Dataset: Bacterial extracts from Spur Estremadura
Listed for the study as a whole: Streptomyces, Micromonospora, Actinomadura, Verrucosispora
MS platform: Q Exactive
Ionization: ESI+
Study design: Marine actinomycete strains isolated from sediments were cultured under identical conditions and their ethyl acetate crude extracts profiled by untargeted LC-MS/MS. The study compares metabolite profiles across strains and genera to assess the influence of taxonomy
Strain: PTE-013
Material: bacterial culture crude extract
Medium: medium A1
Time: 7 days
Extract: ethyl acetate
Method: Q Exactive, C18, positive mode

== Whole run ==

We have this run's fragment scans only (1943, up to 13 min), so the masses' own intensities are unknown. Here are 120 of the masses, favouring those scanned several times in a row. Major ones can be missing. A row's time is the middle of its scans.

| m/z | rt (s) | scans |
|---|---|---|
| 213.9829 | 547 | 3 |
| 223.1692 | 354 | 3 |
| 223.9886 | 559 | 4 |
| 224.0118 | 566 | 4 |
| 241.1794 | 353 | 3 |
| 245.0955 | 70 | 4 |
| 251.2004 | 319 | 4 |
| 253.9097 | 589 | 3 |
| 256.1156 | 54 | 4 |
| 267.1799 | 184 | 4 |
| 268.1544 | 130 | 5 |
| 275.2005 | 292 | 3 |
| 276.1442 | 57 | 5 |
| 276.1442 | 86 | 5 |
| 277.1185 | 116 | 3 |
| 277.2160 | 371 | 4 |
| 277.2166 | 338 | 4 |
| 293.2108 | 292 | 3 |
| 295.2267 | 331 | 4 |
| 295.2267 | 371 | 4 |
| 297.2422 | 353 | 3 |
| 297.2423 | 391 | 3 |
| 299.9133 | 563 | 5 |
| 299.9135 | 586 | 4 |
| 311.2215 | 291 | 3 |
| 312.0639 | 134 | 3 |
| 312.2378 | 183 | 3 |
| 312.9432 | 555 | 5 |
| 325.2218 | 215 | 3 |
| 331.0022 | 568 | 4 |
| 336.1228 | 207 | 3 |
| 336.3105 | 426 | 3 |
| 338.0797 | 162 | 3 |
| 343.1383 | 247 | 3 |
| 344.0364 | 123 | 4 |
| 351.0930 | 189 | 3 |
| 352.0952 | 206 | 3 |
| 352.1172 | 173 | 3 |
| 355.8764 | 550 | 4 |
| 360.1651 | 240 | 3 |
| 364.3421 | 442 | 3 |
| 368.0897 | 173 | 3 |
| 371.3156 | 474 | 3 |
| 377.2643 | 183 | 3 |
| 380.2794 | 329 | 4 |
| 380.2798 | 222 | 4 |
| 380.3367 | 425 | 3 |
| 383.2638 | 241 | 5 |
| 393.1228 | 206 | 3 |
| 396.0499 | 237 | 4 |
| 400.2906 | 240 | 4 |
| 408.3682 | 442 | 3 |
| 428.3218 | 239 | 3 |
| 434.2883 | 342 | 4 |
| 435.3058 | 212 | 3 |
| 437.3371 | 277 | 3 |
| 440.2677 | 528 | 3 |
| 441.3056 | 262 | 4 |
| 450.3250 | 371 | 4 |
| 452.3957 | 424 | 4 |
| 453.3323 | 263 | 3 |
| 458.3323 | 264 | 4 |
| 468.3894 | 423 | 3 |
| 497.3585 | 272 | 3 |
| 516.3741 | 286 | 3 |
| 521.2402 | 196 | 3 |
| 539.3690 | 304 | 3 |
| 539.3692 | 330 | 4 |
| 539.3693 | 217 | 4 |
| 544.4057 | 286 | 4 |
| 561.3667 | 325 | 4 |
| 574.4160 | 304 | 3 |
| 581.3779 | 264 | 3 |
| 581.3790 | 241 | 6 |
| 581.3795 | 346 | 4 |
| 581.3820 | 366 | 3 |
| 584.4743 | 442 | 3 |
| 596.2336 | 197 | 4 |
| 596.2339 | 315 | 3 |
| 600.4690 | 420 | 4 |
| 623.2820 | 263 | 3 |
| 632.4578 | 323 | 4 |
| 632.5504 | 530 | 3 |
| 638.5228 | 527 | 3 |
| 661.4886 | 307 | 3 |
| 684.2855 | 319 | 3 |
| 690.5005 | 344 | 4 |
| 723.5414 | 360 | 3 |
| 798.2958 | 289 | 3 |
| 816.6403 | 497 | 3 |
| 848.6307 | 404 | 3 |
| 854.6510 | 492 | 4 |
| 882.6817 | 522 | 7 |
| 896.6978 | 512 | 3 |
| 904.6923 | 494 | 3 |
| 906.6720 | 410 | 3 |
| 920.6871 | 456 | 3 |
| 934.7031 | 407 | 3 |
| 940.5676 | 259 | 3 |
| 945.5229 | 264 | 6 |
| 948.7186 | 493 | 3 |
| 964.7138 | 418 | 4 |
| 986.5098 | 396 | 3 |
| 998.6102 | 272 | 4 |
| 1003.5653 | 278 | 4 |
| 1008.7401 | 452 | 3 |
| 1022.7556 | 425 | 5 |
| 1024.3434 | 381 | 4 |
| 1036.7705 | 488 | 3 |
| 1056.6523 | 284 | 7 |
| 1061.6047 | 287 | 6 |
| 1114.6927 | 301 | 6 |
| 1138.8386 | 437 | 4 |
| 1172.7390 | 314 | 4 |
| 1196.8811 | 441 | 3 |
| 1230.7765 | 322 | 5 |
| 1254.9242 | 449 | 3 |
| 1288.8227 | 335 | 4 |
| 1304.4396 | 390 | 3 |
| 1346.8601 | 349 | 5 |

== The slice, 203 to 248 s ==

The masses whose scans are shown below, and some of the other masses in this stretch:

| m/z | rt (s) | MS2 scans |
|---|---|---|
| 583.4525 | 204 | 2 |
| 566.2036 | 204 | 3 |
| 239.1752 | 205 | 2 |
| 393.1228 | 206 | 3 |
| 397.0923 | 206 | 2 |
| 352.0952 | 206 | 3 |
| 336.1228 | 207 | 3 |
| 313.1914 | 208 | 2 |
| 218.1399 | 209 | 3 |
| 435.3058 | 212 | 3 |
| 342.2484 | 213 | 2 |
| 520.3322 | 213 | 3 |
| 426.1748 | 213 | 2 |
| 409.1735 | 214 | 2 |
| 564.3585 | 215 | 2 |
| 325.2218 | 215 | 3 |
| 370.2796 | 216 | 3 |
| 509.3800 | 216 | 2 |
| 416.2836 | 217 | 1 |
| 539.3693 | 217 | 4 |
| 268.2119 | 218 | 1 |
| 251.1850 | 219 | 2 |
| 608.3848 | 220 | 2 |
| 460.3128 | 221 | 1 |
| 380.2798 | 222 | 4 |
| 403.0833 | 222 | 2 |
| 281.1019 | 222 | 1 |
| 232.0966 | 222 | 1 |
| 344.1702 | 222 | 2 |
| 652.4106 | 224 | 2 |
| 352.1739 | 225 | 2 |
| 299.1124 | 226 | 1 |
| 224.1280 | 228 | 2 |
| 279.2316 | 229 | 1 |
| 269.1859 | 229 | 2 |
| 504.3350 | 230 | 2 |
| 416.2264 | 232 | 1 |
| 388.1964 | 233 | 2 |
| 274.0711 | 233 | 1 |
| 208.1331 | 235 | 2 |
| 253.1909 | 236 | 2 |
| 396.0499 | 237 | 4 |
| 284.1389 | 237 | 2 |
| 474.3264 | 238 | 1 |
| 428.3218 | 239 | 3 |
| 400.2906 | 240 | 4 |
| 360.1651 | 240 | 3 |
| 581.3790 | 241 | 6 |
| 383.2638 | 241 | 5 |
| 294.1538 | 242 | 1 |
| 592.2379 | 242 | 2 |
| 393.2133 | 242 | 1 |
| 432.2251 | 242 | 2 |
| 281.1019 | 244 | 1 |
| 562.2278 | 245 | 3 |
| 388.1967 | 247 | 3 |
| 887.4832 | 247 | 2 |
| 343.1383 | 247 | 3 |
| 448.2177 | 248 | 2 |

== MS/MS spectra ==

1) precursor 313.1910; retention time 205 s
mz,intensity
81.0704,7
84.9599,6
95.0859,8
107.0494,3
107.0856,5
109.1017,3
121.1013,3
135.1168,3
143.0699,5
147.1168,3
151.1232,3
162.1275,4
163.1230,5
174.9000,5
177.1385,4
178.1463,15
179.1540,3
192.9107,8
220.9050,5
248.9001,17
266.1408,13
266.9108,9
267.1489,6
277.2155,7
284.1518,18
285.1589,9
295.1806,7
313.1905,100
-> Ion formula probably C19H25N2O2+.
Assigned peaks: 81.0704: C6H9+; 95.0859: C7H11+; 107.0494: C7H7O+; 107.0856: C8H11+; 109.1017: C8H13+; 121.1013: C9H13+; 135.1168: C10H15+; 147.1168: C11H15+; 151.1232: C9H15N2+; 162.1275: C11H16N+; 163.1230: C10H15N2+; 177.1385: C11H17N2+; 178.1463: C11H18N2+•; 179.1540: C11H19N2+; 266.1408: C17H18N2O+•; 267.1489: C17H19N2O+; 284.1518: C17H20N2O2+•; 285.1589: C17H21N2O2+; 295.1806: C19H23N2O+; 313.1905: precursor

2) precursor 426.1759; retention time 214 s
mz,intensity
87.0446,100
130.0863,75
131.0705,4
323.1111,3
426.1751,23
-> Ranked ion formulas (unconfirmed): C20H28NO9+, score 0.88. Assuming C20H28NO9+: fragment formulas: 131.0705 C6H11O3+, 87.0446 C4H7O2+.

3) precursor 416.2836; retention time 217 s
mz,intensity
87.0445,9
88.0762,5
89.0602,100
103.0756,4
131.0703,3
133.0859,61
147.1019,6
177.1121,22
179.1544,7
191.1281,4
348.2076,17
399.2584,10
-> Ion C18H42NO9+, likely [M+NH4]+ of C18H38O9; structure open. Likely class: Organooxygen compounds.
Ranked candidates for C18H38O9 [M+NH4]+: 23% 3,6,9,12,15,18,21,24-octaoxahexacosan-1-ol, CCOCCOCCOCCOCCOCCOCCOCCOCCO; 77% other
Assigned peaks: 87.0445: C4H7O2+; 89.0602: C4H9O2+; 133.0859: C6H13O3+; 147.1019: C7H15O3+; 177.1121: C8H17O4+; 399.2584: C18H39O9+

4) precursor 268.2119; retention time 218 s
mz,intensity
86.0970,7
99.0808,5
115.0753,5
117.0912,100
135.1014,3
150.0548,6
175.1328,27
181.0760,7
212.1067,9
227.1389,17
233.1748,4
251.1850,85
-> Ion C12H30NO5+, likely [M+NH4]+ of C12H26O5; structure open. Likely class: Organooxygen compounds.
Ranked candidates for C12H26O5 [M+NH4]+: 22% 3-[3-[3-(3-hydroxypropoxy)propoxy]propoxy]propan-1-ol, OCCCOCCCOCCCOCCCO; 10% CC(O)COCC(C)OC(C)COCC(C)O; 3% CC(O)COC(C)COCC(C)OCC(C)O; 65% other
Assigned peaks: 99.0808: C6H11O+; 115.0753: C6H11O2+; 117.0912: C6H13O2+; 175.1328: C9H19O3+; 233.1748: C12H25O4+; 251.1850: C12H27O5+

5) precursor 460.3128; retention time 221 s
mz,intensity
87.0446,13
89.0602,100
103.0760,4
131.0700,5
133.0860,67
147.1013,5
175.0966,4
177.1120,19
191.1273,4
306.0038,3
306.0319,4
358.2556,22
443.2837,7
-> Ion C20H46NO10+, likely [M+NH4]+ of C20H42O10; structure open. Likely class: Organooxygen compounds.
Ranked candidates for C20H42O10 [M+NH4]+: 9% CC(O)COC(C)COCCOCCOCCOCCOCCOCCOCCO (in silico); 6% CC(CO)OCC(C)OCCOCCOCCOCCOCCOCCOCCO (in silico); 85% other
Assigned peaks: 87.0446: C4H7O2+; 89.0602: C4H9O2+; 131.0700: C6H11O3+; 133.0860: C6H13O3+; 147.1013: C7H15O3+; 175.0966: C8H15O4+; 177.1120: C8H17O4+; 191.1273: C9H19O4+; 443.2837: C20H43O10+

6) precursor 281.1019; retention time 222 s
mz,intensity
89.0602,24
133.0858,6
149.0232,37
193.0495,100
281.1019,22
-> Composition C14H17O6+; not identified further.
Assigned peaks: 89.0602: C4H9O2+; 133.0858: C6H13O3+; 149.0232: C8H5O3+; 193.0495: C10H9O4+; 281.1019: precursor

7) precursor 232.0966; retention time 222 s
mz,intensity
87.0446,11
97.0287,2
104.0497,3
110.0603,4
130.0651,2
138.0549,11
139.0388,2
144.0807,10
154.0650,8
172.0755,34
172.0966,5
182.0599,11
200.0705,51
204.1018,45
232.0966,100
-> Composition C13H14NO3+; not identified further.
Assigned peaks: 87.0446: C4H7O2+; 104.0497: C7H6N+; 110.0603: C6H8NO+; 138.0549: C7H8NO2+; 144.0807: C10H10N+; 154.0650: C11H8N+; 172.0755: C11H10NO+; 182.0599: C12H8NO+; 200.0705: C12H10NO2+; 204.1018: C12H14NO2+; 232.0966: precursor

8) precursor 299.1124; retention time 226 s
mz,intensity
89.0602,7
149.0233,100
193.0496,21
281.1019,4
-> Ion C14H19O7+, likely [M+H]+ of C14H18O7; structure open. Likely class: Benzene and substituted derivatives.
Ranked candidates for C14H18O7 [M+H]+: 13% O=C(OCCO)c1ccccc1C(=O)OCCOCCO (in silico); 9% 2-[2-[2-(2-hydroxyethoxy)ethoxy]ethoxycarbonyl]benzoic acid, O=C(O)c1ccccc1C(=O)OCCOCCOCCO; 78% other
Assigned peaks: 89.0602: C4H9O2+; 149.0233: C8H5O3+; 193.0496: C10H9O4+

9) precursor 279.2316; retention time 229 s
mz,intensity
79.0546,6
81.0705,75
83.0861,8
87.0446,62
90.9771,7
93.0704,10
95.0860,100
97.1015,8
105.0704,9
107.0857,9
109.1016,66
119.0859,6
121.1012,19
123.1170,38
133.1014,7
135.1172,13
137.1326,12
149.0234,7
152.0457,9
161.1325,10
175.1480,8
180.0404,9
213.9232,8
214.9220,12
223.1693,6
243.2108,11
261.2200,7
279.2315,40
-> Level 3: C18H30O2 | [M+H]+ | FA 18:3 or isomer. Double-bond position and branching are not determined.
Assigned peaks: 79.0546: C6H7+; 81.0705: C6H9+; 83.0861: C6H11+; 93.0704: C7H9+; 95.0860: C7H11+; 97.1015: C7H13+; 105.0704: C8H9+; 107.0857: C8H11+; 109.1016: C8H13+; 119.0859: C9H11+; 121.1012: C9H13+; 123.1170: C9H15+; 133.1014: C10H13+; 135.1172: C10H15+; 137.1326: C10H17+; 161.1325: C12H17+; 223.1693: C14H23O2+; 243.2108: C18H27+; 279.2315: precursor

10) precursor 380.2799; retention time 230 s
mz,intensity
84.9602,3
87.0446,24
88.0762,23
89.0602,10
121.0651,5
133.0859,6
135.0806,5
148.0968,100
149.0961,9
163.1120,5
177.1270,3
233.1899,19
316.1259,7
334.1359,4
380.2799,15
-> Ion formula probably C22H38NO4+.
Assigned peaks: 87.0446: C4H7O2+; 88.0762: C4H10NO+; 121.0651: C8H9O+; 135.0806: C9H11O+; 148.0968: C6H14NO3+; 149.0961: C10H13O+; 163.1120: C11H15O+; 233.1899: C16H25O+; 380.2799: precursor

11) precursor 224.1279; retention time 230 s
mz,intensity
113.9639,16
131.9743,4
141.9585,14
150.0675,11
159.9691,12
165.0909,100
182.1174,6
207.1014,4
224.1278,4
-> Composition C12H18NO3+; not identified further. Likely class: Benzene and substituted derivatives.
Assigned peaks: 150.0675: C9H10O2+•; 165.0909: C10H13O2+; 182.1174: C10H16NO2+; 207.1014: C12H15O3+; 224.1278: precursor

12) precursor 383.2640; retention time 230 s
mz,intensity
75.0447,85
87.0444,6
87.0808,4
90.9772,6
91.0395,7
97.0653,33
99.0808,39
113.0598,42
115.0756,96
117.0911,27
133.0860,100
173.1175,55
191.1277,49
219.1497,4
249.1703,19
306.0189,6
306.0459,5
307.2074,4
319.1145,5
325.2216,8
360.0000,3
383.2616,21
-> Ion C18H39O8+, likely [M+H]+ of C18H38O8; structure open. Likely class: Organooxygen compounds.
Assigned peaks: 75.0447: C3H7O2+; 87.0444: C4H7O2+; 87.0808: C5H11O+; 91.0395: C3H7O3+; 97.0653: C6H9O+; 99.0808: C6H11O+; 113.0598: C6H9O2+; 115.0756: C6H11O2+; 117.0911: C6H13O2+; 133.0860: C6H13O3+; 173.1175: C9H17O3+; 191.1277: C9H19O4+; 249.1703: C12H25O5+; 325.2216: C15H33O7+; 383.2616: precursor

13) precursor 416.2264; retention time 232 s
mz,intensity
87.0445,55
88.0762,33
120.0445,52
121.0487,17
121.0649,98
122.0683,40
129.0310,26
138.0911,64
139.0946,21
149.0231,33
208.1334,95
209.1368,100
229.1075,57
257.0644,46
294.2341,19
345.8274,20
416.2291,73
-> Low-mass fragments fit 138.0911 C8H12NO+, 121.0649 C8H9O+, 88.0762 C4H10NO+, 87.0445 C4H7O2+.

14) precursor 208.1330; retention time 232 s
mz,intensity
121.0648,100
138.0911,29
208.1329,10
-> Composition C12H18NO2+; not identified further. Likely class: Phenols.
Assigned peaks: 121.0648: C8H9O+; 138.0911: C8H12NO+; 208.1329: precursor

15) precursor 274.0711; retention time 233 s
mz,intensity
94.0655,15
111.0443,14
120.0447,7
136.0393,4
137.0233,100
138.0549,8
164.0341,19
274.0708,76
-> [M+H]+ of C14H11NO5, probably 4-[(3,4-dihydroxybenzoyl)amino]benzoic acid, O=C(O)c1ccc(NC(=O)c2ccc(O)c(O)c2)cc1. Likely class: Benzene and substituted derivatives.
Ranked candidates for C14H11NO5 [M+H]+: 72% 4-[(3,4-dihydroxybenzoyl)amino]benzoic acid, O=C(O)c1ccc(NC(=O)c2ccc(O)c(O)c2)cc1; 28% other
Assigned peaks: 94.0655: C6H8N+; 111.0443: C6H7O2+ from *c1ccc(O)c(O)c1; 120.0447: C7H6NO+; 137.0233: C7H5O3+ from *C(=O)c1ccc(O)c(O)c1; 138.0549: C7H8NO2+ from *Nc1ccc(C(=O)O)cc1; 164.0341: C8H6NO3+ from *C(=O)Nc1ccc(C(=O)O)cc1; 274.0708: precursor

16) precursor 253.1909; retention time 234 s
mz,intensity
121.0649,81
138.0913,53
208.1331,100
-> Composition C14H25N2O2+; not identified further. Likely class: Phenols.
Assigned peaks: 121.0649: C8H9O+; 138.0913: C8H12NO+; 208.1331: C12H18NO2+

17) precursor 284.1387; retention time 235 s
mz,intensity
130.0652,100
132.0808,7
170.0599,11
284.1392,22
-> Putatively cyclo(L-Trp-L-Pro) (C16H17N3O2, [M+H]+): C1(Cc2c[nH]c3ccccc23)NC(=O)C2CCCN2C1=O.
Assigned peaks: 130.0652: C9H8N+ indolylmethyl (quinolinium); 132.0808: C9H10N+ from *Cc1c[nH]c2ccccc12; 170.0599: C11H8NO+; 284.1392: precursor

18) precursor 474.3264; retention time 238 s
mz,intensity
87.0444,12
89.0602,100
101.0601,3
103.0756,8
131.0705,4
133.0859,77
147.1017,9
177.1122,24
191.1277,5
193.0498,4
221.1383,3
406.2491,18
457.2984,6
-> Ion C21H48NO10+, likely [M+NH4]+ of C21H44O10; structure open. Likely class: Organooxygen compounds.
Ranked candidates for C21H44O10 [M+NH4]+: 12% CCOCCOCCOCCOCCOCCOCCOCCOCCOCCOC; 88% other
Assigned peaks: 87.0444: C4H7O2+; 89.0602: C4H9O2+; 103.0756: C5H11O2+; 131.0705: C6H11O3+; 133.0859: C6H13O3+; 147.1017: C7H15O3+; 177.1122: C8H17O4+; 191.1277: C9H19O4+; 193.0498: C10H9O4+

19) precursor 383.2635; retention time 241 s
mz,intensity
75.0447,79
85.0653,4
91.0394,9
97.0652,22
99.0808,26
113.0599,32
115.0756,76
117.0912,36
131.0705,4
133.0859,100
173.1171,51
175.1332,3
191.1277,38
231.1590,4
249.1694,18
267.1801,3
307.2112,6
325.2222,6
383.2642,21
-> Composition C18H39O8+; not identified further. Likely class: Organooxygen compounds.
Assigned peaks: 75.0447: C3H7O2+; 91.0394: C3H7O3+; 97.0652: C6H9O+; 99.0808: C6H11O+; 113.0599: C6H9O2+; 115.0756: C6H11O2+; 117.0912: C6H13O2+; 131.0705: C6H11O3+; 133.0859: C6H13O3+; 173.1171: C9H17O3+; 191.1277: C9H19O4+; 249.1694: C12H25O5+; 307.2112: C15H31O6+; 325.2222: C15H33O7+; 383.2642: precursor

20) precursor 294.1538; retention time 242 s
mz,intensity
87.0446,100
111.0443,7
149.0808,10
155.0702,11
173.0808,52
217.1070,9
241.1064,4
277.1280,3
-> Ion C12H24NO7+, likely [M+NH4]+ of C12H20O7; structure open. Likely class: Carboxylic acids and derivatives.
Ranked candidates for C12H20O7 [M+NH4]+: 14% 6-[2-(2-acetyloxyethoxy)ethoxy]-6-oxohexanoic acid, CC(=O)OCCOCCOC(=O)CCCCC(=O)O (in silico); 86% other
Assigned peaks: 87.0446: C4H7O2+; 111.0443: C6H7O2+; 149.0808: C6H13O4+; 155.0702: C8H11O3+; 173.0808: C8H13O4+; 217.1070: C10H17O5+

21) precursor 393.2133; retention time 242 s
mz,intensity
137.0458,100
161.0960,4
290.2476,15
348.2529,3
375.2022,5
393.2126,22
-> Ranked ion formulas (unconfirmed): C19H29N4O5+, score 0.52. Top candidate: [M+H]+ of C19H28N4O5. Assuming C19H29N4O5+: assigned product ions: 375.2022 C19H27N4O4+, 137.0458 C5H5N4O+.

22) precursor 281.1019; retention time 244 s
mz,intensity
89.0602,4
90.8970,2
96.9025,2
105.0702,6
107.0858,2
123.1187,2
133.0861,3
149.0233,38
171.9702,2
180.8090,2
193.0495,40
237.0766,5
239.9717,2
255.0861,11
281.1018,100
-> Ion formula probably C14H17O6+.
Assigned peaks: 89.0602: C4H9O2+; 105.0702: C8H9+; 107.0858: C8H11+; 133.0861: C6H13O3+; 149.0233: C8H5O3+; 193.0495: C10H9O4+; 237.0766: C12H13O5+; 255.0861: C12H15O6+; 281.1018: precursor

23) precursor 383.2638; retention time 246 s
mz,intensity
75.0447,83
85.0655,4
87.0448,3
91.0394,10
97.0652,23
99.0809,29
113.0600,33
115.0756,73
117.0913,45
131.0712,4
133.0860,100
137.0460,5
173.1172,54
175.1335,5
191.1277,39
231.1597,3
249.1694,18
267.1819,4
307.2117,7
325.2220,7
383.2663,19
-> Ion C18H39O8+, likely [M+H]+ of C18H38O8; structure open. Likely class: Organooxygen compounds.
Assigned peaks: 75.0447: C3H7O2+; 85.0655: C5H9O+; 91.0394: C3H7O3+; 97.0652: C6H9O+; 99.0809: C6H11O+; 113.0600: C6H9O2+; 115.0756: C6H11O2+; 117.0913: C6H13O2+; 133.0860: C6H13O3+; 173.1172: C9H17O3+; 175.1335: C9H19O3+; 191.1277: C9H19O4+; 249.1694: C12H25O5+; 307.2117: C15H31O6+; 325.2220: C15H33O7+; 383.2663: precursor

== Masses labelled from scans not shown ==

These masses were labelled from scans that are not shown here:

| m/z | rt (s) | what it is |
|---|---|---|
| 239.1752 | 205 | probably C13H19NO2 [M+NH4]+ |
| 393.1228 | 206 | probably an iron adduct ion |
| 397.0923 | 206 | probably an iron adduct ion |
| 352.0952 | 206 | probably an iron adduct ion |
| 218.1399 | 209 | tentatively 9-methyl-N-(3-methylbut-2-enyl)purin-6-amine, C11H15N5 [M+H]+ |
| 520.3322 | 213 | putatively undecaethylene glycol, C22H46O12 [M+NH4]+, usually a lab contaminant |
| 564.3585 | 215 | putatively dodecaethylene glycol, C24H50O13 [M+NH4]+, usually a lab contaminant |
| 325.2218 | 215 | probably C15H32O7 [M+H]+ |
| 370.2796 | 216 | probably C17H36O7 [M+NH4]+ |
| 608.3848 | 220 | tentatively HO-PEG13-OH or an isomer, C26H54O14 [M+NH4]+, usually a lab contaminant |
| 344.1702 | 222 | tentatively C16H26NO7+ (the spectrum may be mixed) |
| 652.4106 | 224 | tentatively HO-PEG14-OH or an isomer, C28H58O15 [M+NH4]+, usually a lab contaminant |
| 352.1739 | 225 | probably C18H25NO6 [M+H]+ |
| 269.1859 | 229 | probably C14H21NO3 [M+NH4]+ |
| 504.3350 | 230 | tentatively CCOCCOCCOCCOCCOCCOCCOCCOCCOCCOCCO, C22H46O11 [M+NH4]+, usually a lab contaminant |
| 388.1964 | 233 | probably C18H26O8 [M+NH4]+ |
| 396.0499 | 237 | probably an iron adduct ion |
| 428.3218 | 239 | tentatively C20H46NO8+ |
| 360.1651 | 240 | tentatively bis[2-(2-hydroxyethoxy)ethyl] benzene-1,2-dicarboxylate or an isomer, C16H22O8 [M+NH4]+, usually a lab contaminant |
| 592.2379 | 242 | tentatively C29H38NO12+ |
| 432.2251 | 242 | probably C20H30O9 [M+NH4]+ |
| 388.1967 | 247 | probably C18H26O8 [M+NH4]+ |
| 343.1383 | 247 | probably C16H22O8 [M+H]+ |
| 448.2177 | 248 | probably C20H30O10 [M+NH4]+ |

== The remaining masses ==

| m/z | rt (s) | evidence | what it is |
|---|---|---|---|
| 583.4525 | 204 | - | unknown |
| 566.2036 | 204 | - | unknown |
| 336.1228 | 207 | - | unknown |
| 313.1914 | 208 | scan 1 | tentatively C19H25N2O2+ |
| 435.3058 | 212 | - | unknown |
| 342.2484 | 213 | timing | probably [M+NH4]+ of the molecule that gives 325.2218 (C15H32O7) |
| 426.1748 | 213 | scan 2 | unknown |
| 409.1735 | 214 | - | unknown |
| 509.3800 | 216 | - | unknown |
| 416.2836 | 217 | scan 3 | probably C18H38O9 [M+NH4]+ |
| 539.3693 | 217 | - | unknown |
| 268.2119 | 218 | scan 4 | probably C12H26O5 [M+NH4]+ |
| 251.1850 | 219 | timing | probably [M+H]+ of the molecule that gives 268.2119 (C12H26O5) |
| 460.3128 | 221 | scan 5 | probably C20H42O10 [M+NH4]+ |
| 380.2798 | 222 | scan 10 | tentatively C22H38NO4+ |
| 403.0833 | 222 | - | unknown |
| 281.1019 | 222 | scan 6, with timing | probably [M+H-H2O]+ of the molecule that gives 299.1124 (C14H18O7) |
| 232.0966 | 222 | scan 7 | C13H14NO3+ |
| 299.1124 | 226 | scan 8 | probably C14H18O7 [M+H]+ |
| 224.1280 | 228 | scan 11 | C12H18NO3+ |
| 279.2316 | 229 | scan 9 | tentatively FA 18:3 or an isomer, C18H30O2 [M+H]+ |
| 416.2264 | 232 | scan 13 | unknown |
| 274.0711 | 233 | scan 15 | likely 4-[(3,4-dihydroxybenzoyl)amino]benzoic acid, C14H11NO5 [M+H]+ |
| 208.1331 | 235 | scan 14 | C12H18NO2+ |
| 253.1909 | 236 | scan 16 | C14H25N2O2+ |
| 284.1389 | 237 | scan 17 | putatively cyclo(L-Trp-L-Pro), C16H17N3O2 [M+H]+ |
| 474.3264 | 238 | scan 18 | probably C21H44O10 [M+NH4]+ |
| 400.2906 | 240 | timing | probably [M+NH4]+ of the molecule that gives 383.2638 (C18H38O8) |
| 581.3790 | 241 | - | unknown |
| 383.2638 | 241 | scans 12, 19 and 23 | probably C18H38O8 [M+H]+ |
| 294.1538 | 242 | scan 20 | probably C12H20O7 [M+NH4]+ |
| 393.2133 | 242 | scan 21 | unknown |
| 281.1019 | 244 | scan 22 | tentatively C14H17O6+ |
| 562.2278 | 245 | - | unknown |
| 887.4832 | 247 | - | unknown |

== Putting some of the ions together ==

- At 215 s, 2 masses probably come from one molecule, C15H32O7: 325.2218 [M+H]+ and 342.2484 [M+NH4]+.
- At 218 s, 2 masses probably come from one molecule, C12H26O5: 268.2119 [M+NH4]+ and 251.1850 [M+H]+.
- At 226 s, 2 masses probably come from one molecule, C14H18O7: 299.1124 [M+H]+ and 281.1019 [M+H-H2O]+.
- At 241 s, 2 masses probably come from one molecule, C18H38O8: 383.2638 [M+H]+ and 400.2906 [M+NH4]+.